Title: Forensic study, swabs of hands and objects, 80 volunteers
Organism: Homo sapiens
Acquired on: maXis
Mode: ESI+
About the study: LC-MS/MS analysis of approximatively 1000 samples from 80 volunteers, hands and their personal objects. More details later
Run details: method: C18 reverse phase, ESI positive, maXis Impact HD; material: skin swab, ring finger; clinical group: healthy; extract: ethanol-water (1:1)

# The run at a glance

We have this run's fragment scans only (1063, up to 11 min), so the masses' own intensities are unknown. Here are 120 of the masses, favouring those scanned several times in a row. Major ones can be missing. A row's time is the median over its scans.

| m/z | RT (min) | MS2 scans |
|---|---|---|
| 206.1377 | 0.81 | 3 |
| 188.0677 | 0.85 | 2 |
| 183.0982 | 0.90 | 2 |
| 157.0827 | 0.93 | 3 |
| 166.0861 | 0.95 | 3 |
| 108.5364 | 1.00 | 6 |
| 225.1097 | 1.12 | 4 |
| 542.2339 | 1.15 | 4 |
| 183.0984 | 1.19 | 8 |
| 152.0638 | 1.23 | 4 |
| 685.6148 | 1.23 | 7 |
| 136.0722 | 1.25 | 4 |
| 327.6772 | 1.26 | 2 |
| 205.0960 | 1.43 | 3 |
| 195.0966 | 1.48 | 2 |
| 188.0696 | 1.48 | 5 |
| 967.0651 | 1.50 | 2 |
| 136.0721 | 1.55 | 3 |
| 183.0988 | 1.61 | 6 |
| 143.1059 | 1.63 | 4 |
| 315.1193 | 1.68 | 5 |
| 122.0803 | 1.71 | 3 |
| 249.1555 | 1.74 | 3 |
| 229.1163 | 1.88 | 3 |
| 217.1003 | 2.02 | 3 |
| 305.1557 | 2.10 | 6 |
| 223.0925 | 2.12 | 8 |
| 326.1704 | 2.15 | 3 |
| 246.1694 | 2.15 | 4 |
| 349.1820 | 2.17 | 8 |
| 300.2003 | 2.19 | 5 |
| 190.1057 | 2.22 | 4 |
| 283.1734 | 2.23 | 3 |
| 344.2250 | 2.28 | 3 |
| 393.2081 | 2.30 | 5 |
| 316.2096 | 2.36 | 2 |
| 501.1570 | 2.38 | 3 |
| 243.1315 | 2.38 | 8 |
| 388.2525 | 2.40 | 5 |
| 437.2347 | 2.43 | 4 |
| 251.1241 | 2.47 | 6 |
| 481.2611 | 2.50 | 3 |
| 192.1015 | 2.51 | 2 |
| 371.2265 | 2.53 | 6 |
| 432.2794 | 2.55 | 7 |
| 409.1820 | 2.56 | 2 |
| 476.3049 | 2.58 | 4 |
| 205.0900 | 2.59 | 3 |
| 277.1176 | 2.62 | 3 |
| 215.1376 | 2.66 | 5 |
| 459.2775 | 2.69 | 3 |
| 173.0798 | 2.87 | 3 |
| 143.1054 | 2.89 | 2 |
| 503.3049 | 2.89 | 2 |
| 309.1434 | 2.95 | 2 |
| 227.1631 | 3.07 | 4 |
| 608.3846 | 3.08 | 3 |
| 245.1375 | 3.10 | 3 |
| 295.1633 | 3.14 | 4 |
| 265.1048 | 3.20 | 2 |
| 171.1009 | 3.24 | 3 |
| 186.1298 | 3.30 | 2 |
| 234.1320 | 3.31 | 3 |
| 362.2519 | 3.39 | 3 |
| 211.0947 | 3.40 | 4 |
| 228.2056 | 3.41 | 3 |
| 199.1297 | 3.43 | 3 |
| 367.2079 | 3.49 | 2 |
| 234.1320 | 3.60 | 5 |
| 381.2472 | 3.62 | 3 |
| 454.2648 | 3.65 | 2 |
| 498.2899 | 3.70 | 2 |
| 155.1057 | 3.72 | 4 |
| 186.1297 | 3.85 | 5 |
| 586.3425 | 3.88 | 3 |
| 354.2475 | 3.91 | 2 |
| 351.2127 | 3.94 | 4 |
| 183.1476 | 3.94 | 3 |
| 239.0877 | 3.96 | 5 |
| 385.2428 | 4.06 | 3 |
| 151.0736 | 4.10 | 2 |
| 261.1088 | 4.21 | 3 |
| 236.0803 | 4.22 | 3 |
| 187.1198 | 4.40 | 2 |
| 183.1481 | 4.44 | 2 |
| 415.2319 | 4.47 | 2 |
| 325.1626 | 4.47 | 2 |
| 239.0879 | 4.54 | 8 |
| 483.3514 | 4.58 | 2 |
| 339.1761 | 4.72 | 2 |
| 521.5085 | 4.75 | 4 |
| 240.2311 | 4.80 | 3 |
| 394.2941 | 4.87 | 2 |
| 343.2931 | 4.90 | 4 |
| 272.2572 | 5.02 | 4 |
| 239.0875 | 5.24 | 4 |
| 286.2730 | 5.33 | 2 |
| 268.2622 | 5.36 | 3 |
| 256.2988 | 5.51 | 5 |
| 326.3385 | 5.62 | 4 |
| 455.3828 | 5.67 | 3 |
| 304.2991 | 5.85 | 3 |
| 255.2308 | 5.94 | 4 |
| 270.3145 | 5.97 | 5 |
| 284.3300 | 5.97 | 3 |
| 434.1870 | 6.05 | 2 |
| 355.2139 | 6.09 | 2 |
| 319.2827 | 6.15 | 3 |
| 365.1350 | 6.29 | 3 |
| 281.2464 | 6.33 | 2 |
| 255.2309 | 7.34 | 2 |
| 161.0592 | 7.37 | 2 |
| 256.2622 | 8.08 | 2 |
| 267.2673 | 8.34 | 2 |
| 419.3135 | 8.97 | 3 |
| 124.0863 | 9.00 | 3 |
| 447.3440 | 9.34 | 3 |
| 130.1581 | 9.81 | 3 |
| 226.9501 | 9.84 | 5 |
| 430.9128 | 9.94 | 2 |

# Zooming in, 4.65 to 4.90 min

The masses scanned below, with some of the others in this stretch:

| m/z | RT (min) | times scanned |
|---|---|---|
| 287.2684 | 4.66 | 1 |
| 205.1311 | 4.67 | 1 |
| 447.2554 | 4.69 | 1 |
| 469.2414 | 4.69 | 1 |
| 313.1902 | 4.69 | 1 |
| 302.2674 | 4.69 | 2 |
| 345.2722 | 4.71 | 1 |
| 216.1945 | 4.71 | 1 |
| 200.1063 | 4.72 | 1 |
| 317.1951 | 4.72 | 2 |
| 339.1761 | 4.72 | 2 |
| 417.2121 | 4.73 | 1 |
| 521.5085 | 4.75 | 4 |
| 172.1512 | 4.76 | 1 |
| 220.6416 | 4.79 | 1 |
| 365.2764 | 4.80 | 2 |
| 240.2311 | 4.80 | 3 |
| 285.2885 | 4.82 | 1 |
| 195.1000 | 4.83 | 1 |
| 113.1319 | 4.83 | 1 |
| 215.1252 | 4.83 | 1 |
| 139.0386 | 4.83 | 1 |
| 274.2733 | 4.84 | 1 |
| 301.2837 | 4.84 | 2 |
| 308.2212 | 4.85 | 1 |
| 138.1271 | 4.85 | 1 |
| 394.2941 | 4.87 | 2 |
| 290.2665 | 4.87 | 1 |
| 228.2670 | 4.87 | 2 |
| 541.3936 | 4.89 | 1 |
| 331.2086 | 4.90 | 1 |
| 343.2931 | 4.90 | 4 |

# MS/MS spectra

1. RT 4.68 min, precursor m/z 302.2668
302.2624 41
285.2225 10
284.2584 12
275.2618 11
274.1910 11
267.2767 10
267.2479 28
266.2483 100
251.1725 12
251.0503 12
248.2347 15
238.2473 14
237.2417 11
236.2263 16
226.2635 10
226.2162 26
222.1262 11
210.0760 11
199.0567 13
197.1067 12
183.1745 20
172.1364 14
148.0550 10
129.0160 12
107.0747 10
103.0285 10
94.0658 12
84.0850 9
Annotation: Tentative composition C17H36NO3+.

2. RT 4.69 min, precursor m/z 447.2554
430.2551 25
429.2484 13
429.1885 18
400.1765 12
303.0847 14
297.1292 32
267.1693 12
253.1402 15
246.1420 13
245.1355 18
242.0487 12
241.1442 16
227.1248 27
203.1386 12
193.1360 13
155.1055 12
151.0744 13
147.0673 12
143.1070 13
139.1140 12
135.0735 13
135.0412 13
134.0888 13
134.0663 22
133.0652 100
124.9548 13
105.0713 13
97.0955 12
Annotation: Tentative composition C20H40NaO9+. This spectrum alone may not be enough to confirm it.

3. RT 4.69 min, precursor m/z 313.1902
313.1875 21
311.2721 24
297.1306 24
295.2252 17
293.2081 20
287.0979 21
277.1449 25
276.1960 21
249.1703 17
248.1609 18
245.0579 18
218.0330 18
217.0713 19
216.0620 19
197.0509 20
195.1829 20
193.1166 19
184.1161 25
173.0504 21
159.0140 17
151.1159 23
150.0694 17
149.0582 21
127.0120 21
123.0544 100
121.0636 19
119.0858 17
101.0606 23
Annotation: Tentative composition C19H25N2O2+. Some main peaks are unassigned, so the spectrum may be mixed.

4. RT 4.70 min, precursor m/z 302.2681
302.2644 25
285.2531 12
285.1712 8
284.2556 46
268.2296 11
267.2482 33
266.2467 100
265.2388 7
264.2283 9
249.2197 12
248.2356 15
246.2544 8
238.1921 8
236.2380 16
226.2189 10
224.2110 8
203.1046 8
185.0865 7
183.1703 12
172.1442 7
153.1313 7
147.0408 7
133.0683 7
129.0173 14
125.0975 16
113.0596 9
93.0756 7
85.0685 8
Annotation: Tentative composition C17H36NO3+.
Peak assignments: 113.0596 C6H9O2+; 236.2380 C16H30N+; 248.2356 C17H30N+; 249.2197 C17H29O+; 266.2467 C17H32NO+; 284.2556 C17H34NO2+
Chance of each structure for C17H35NO3 [M+H]+: 2-dodecyl-5-(hydroxymethyl)pyrrolidine-3,4-diol, CCCCCCCCCCCCC1NC(CO)C(O)C1O: 14%; 2-(hydroxymethyl)-6-undecylpiperidine-3,4-diol, CCCCCCCCCCCC1CC(O)C(O)C(CO)N1: 7%; 2-(1-hydroxytridecyl)pyrrolidine-3,4-diol, CCCCCCCCCCCCC(O)C1NCC(O)C1O: 6%; other: 73%

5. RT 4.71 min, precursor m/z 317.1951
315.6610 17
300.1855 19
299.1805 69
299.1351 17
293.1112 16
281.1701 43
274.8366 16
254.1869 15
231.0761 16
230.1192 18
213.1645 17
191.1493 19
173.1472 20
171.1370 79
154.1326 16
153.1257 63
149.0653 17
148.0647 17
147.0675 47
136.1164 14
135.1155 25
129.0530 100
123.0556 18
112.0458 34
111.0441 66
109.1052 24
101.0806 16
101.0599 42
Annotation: Tentative composition C16H29O6+. A better scan would help confirm this. Some main peaks are unassigned, so the spectrum may be mixed.

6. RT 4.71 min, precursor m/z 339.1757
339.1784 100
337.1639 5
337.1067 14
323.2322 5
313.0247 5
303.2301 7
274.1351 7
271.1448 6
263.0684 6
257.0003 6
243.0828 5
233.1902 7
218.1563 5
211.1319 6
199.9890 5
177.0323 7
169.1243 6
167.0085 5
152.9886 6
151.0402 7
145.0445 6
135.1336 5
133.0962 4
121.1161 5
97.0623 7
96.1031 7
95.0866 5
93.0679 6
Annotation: Composition C16H28NaO6+; not identified further. This ion alone may not settle the call.

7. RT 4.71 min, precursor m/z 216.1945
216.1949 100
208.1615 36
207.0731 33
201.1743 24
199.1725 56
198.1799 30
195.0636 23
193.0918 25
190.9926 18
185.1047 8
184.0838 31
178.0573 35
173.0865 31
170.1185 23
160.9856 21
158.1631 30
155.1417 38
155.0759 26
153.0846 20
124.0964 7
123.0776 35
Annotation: Tentative composition C12H26NO2+. Some main peaks are unassigned, so the spectrum may be mixed.

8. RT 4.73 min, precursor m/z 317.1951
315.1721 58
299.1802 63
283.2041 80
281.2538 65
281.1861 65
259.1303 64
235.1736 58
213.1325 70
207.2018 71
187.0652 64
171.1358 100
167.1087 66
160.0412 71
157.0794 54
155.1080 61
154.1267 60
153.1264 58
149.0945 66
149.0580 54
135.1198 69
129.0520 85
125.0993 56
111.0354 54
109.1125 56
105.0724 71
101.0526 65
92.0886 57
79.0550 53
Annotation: Composition C16H29O6+; not identified further. A better scan would help confirm this. Some main peaks are unassigned, so the spectrum may be mixed.

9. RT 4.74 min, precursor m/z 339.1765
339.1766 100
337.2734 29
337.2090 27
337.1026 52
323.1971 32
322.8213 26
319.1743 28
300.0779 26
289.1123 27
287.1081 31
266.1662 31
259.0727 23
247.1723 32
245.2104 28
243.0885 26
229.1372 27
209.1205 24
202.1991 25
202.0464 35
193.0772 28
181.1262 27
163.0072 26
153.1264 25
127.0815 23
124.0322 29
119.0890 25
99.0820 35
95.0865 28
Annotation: Composition C16H28NaO6+; not identified further. This ion alone may not settle the call. Some main peaks are unassigned, so the spectrum may be mixed.

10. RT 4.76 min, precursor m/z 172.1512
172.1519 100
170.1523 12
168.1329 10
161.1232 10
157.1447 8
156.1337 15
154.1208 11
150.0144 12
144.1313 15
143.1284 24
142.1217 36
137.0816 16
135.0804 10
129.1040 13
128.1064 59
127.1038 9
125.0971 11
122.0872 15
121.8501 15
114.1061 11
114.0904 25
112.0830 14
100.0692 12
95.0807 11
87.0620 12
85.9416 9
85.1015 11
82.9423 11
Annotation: Formula: undetermined. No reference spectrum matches.

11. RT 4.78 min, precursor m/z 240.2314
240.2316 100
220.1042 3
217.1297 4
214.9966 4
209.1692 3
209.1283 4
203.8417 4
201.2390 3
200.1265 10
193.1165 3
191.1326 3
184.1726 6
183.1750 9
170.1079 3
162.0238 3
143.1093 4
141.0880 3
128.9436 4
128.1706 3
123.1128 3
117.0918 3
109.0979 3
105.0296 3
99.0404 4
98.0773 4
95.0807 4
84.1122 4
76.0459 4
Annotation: Tentative composition C15H30NO+. May be an in-source fragment.

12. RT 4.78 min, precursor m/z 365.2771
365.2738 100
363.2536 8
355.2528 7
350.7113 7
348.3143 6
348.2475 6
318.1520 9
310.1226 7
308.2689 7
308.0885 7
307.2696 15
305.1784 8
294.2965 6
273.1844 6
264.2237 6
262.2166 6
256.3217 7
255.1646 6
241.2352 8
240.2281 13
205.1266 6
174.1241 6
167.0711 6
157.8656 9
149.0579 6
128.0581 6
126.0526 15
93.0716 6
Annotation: [M+Na]+ of C19H38N2O3: Lauramidopropyl betaine, CCCCCCCCCCCC(=O)NCCC[N+](C)(C)CC(=O)[O-], or an isomer much like it.

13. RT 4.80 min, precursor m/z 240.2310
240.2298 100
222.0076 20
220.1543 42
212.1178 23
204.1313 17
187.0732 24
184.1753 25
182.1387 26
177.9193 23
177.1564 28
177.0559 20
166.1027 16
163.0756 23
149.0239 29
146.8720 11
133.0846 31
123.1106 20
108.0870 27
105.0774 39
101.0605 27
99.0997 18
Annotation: Tentative composition C15H30NO+. A better scan would help confirm this.

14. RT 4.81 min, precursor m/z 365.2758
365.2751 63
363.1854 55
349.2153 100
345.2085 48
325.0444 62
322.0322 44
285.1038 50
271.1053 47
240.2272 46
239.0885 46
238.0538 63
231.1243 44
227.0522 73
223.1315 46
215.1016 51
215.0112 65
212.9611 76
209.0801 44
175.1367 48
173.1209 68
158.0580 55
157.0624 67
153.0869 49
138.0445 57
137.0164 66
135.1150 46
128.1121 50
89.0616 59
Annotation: Tentative composition C19H38N2NaO3+. A better scan would help confirm this. Some main peaks are unassigned, so the spectrum may be mixed.

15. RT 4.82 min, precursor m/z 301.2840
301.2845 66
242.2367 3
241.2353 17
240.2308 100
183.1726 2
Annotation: Likely lauramidopropyl dimethylamine oxide, CCCCCCCCCCCC(=O)NCCC[N+](C)(C)[O-] or a close isomer (C17H36N2O2, [M+H]+). Likely class: Fatty Acyls.
Peak assignments: 240.2308 C15H30NO+; 301.2845 C17H37N2O2+ precursor

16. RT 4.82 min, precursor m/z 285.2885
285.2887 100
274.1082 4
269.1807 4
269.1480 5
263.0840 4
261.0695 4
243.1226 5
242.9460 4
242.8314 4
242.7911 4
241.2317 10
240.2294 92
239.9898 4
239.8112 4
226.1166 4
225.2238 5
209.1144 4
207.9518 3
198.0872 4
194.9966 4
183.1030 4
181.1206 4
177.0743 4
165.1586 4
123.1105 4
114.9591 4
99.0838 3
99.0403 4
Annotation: Tentative composition C17H37N2O+. Some main peaks are unassigned, so the spectrum may be mixed.

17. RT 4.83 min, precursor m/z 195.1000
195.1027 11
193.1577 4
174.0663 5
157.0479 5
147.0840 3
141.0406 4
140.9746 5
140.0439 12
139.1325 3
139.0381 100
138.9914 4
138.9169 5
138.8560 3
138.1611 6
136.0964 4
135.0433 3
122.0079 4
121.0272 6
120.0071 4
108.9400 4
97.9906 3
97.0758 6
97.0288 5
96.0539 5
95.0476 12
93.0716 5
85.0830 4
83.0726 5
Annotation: Ion C11H15O3+, likely [M+H]+ of C11H14O3; structure open.
Peak assignments: 97.0288 C5H5O2+; 121.0272 C7H5O2+; 139.0381 C7H7O3+; 195.1027 C11H15O3+ precursor
Chance of each structure for C11H14O3 [M+H]+: Butyl paraben, CCCCOC(=O)c1ccc(O)cc1: 25%; Isobutyl 4-hydroxybenzoate, CC(C)COC(=O)c1ccc(O)cc1: 4%; Ethyl 4-ethoxybenzoate, CCOC(=O)c1ccc(OCC)cc1: 3%; other: 68%

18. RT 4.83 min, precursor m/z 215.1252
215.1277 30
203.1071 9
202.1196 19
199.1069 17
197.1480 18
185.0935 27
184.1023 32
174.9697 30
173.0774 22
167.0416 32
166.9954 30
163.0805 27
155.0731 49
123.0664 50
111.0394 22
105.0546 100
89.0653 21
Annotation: Neutral losses: C3H6 to 173.0774. Fragments with one fitting formula: 105.0546 C4H9O3+. Formula: undetermined. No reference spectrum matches.

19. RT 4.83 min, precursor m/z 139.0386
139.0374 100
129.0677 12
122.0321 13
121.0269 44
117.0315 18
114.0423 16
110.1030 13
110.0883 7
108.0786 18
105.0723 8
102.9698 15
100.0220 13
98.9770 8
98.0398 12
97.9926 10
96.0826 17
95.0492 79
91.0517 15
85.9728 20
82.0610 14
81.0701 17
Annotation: Ion C7H7O3+, likely [M+H]+ of C7H6O3; structure open.

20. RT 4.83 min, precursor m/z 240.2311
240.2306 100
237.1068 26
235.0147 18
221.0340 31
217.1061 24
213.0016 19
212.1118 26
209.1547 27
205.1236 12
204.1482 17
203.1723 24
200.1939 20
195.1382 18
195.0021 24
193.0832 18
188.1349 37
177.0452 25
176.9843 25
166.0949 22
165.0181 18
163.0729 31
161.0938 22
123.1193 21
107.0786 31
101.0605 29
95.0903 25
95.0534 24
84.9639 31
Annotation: Tentative composition C15H30NO+. A better scan would help confirm this. Some main peaks are unassigned, so the spectrum may be mixed.

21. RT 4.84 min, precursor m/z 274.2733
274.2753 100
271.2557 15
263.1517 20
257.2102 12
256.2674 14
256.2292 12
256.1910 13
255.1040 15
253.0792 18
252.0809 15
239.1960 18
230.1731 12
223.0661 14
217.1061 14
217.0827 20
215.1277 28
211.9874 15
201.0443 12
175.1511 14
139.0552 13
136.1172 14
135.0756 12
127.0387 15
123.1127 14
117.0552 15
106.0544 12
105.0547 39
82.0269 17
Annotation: Tentative composition C16H36NO2+. Some main peaks are unassigned, so the spectrum may be mixed.

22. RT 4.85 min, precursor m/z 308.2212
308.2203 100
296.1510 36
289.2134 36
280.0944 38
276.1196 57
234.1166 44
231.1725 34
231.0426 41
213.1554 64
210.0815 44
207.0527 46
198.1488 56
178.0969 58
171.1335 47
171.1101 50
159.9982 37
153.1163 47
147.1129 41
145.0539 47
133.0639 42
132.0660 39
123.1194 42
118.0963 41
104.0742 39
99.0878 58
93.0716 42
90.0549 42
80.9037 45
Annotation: Tentative composition C18H30NO3+. Some main peaks are unassigned, so the spectrum may be mixed.

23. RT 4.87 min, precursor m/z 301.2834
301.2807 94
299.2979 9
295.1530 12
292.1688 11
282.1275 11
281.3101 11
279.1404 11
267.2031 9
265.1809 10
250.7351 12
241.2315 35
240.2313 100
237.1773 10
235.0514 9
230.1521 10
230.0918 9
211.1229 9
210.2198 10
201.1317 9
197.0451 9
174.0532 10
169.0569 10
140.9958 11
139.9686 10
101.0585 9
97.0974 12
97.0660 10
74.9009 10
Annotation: Neutral losses: C3H9NO2 to 210.2198. Formula: undetermined. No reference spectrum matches.

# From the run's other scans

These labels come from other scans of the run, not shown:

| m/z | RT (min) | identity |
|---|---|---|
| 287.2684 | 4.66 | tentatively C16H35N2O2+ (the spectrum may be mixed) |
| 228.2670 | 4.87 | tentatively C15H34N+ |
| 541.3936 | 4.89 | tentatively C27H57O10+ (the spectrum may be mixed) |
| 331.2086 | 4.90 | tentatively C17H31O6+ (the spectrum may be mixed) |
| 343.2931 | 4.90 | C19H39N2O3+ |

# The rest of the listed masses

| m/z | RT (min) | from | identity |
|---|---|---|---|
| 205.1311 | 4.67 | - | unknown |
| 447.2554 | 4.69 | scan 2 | tentatively C20H40NaO9+ |
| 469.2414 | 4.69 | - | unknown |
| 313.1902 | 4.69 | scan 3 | tentatively C19H25N2O2+ (the spectrum may be mixed) |
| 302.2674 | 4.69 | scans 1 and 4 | tentatively C17H36NO3+ |
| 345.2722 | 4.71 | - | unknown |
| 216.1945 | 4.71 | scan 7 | tentatively C12H26NO2+ (the spectrum may be mixed) |
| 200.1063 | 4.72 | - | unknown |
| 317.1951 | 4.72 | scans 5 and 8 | tentatively C16H29O6+ (the spectrum may be mixed) |
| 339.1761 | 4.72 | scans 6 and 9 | probably C16H28NaO6+ |
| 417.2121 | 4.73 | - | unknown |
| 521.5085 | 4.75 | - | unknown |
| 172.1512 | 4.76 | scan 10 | unknown |
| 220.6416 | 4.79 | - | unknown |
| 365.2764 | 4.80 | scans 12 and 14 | likely Lauramidopropyl betaine or an isomer, C19H38N2O3 [M+Na]+, usually a lab contaminant |
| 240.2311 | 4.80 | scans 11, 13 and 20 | tentatively C15H30NO+ |
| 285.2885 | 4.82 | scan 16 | tentatively C17H37N2O+ (the spectrum may be mixed) |
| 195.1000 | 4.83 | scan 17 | probably C11H14O3 [M+H]+ |
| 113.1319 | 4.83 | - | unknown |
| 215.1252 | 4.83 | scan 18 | unknown |
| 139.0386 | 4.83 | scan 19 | probably C7H6O3 [M+H]+ |
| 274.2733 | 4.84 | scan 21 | tentatively C16H36NO2+ (the spectrum may be mixed) |
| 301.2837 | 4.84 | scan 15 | likely lauramidopropyl dimethylamine oxide or an isomer, C17H36N2O2 [M+H]+, usually a lab contaminant |
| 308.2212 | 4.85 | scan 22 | tentatively C18H30NO3+ (the spectrum may be mixed) |
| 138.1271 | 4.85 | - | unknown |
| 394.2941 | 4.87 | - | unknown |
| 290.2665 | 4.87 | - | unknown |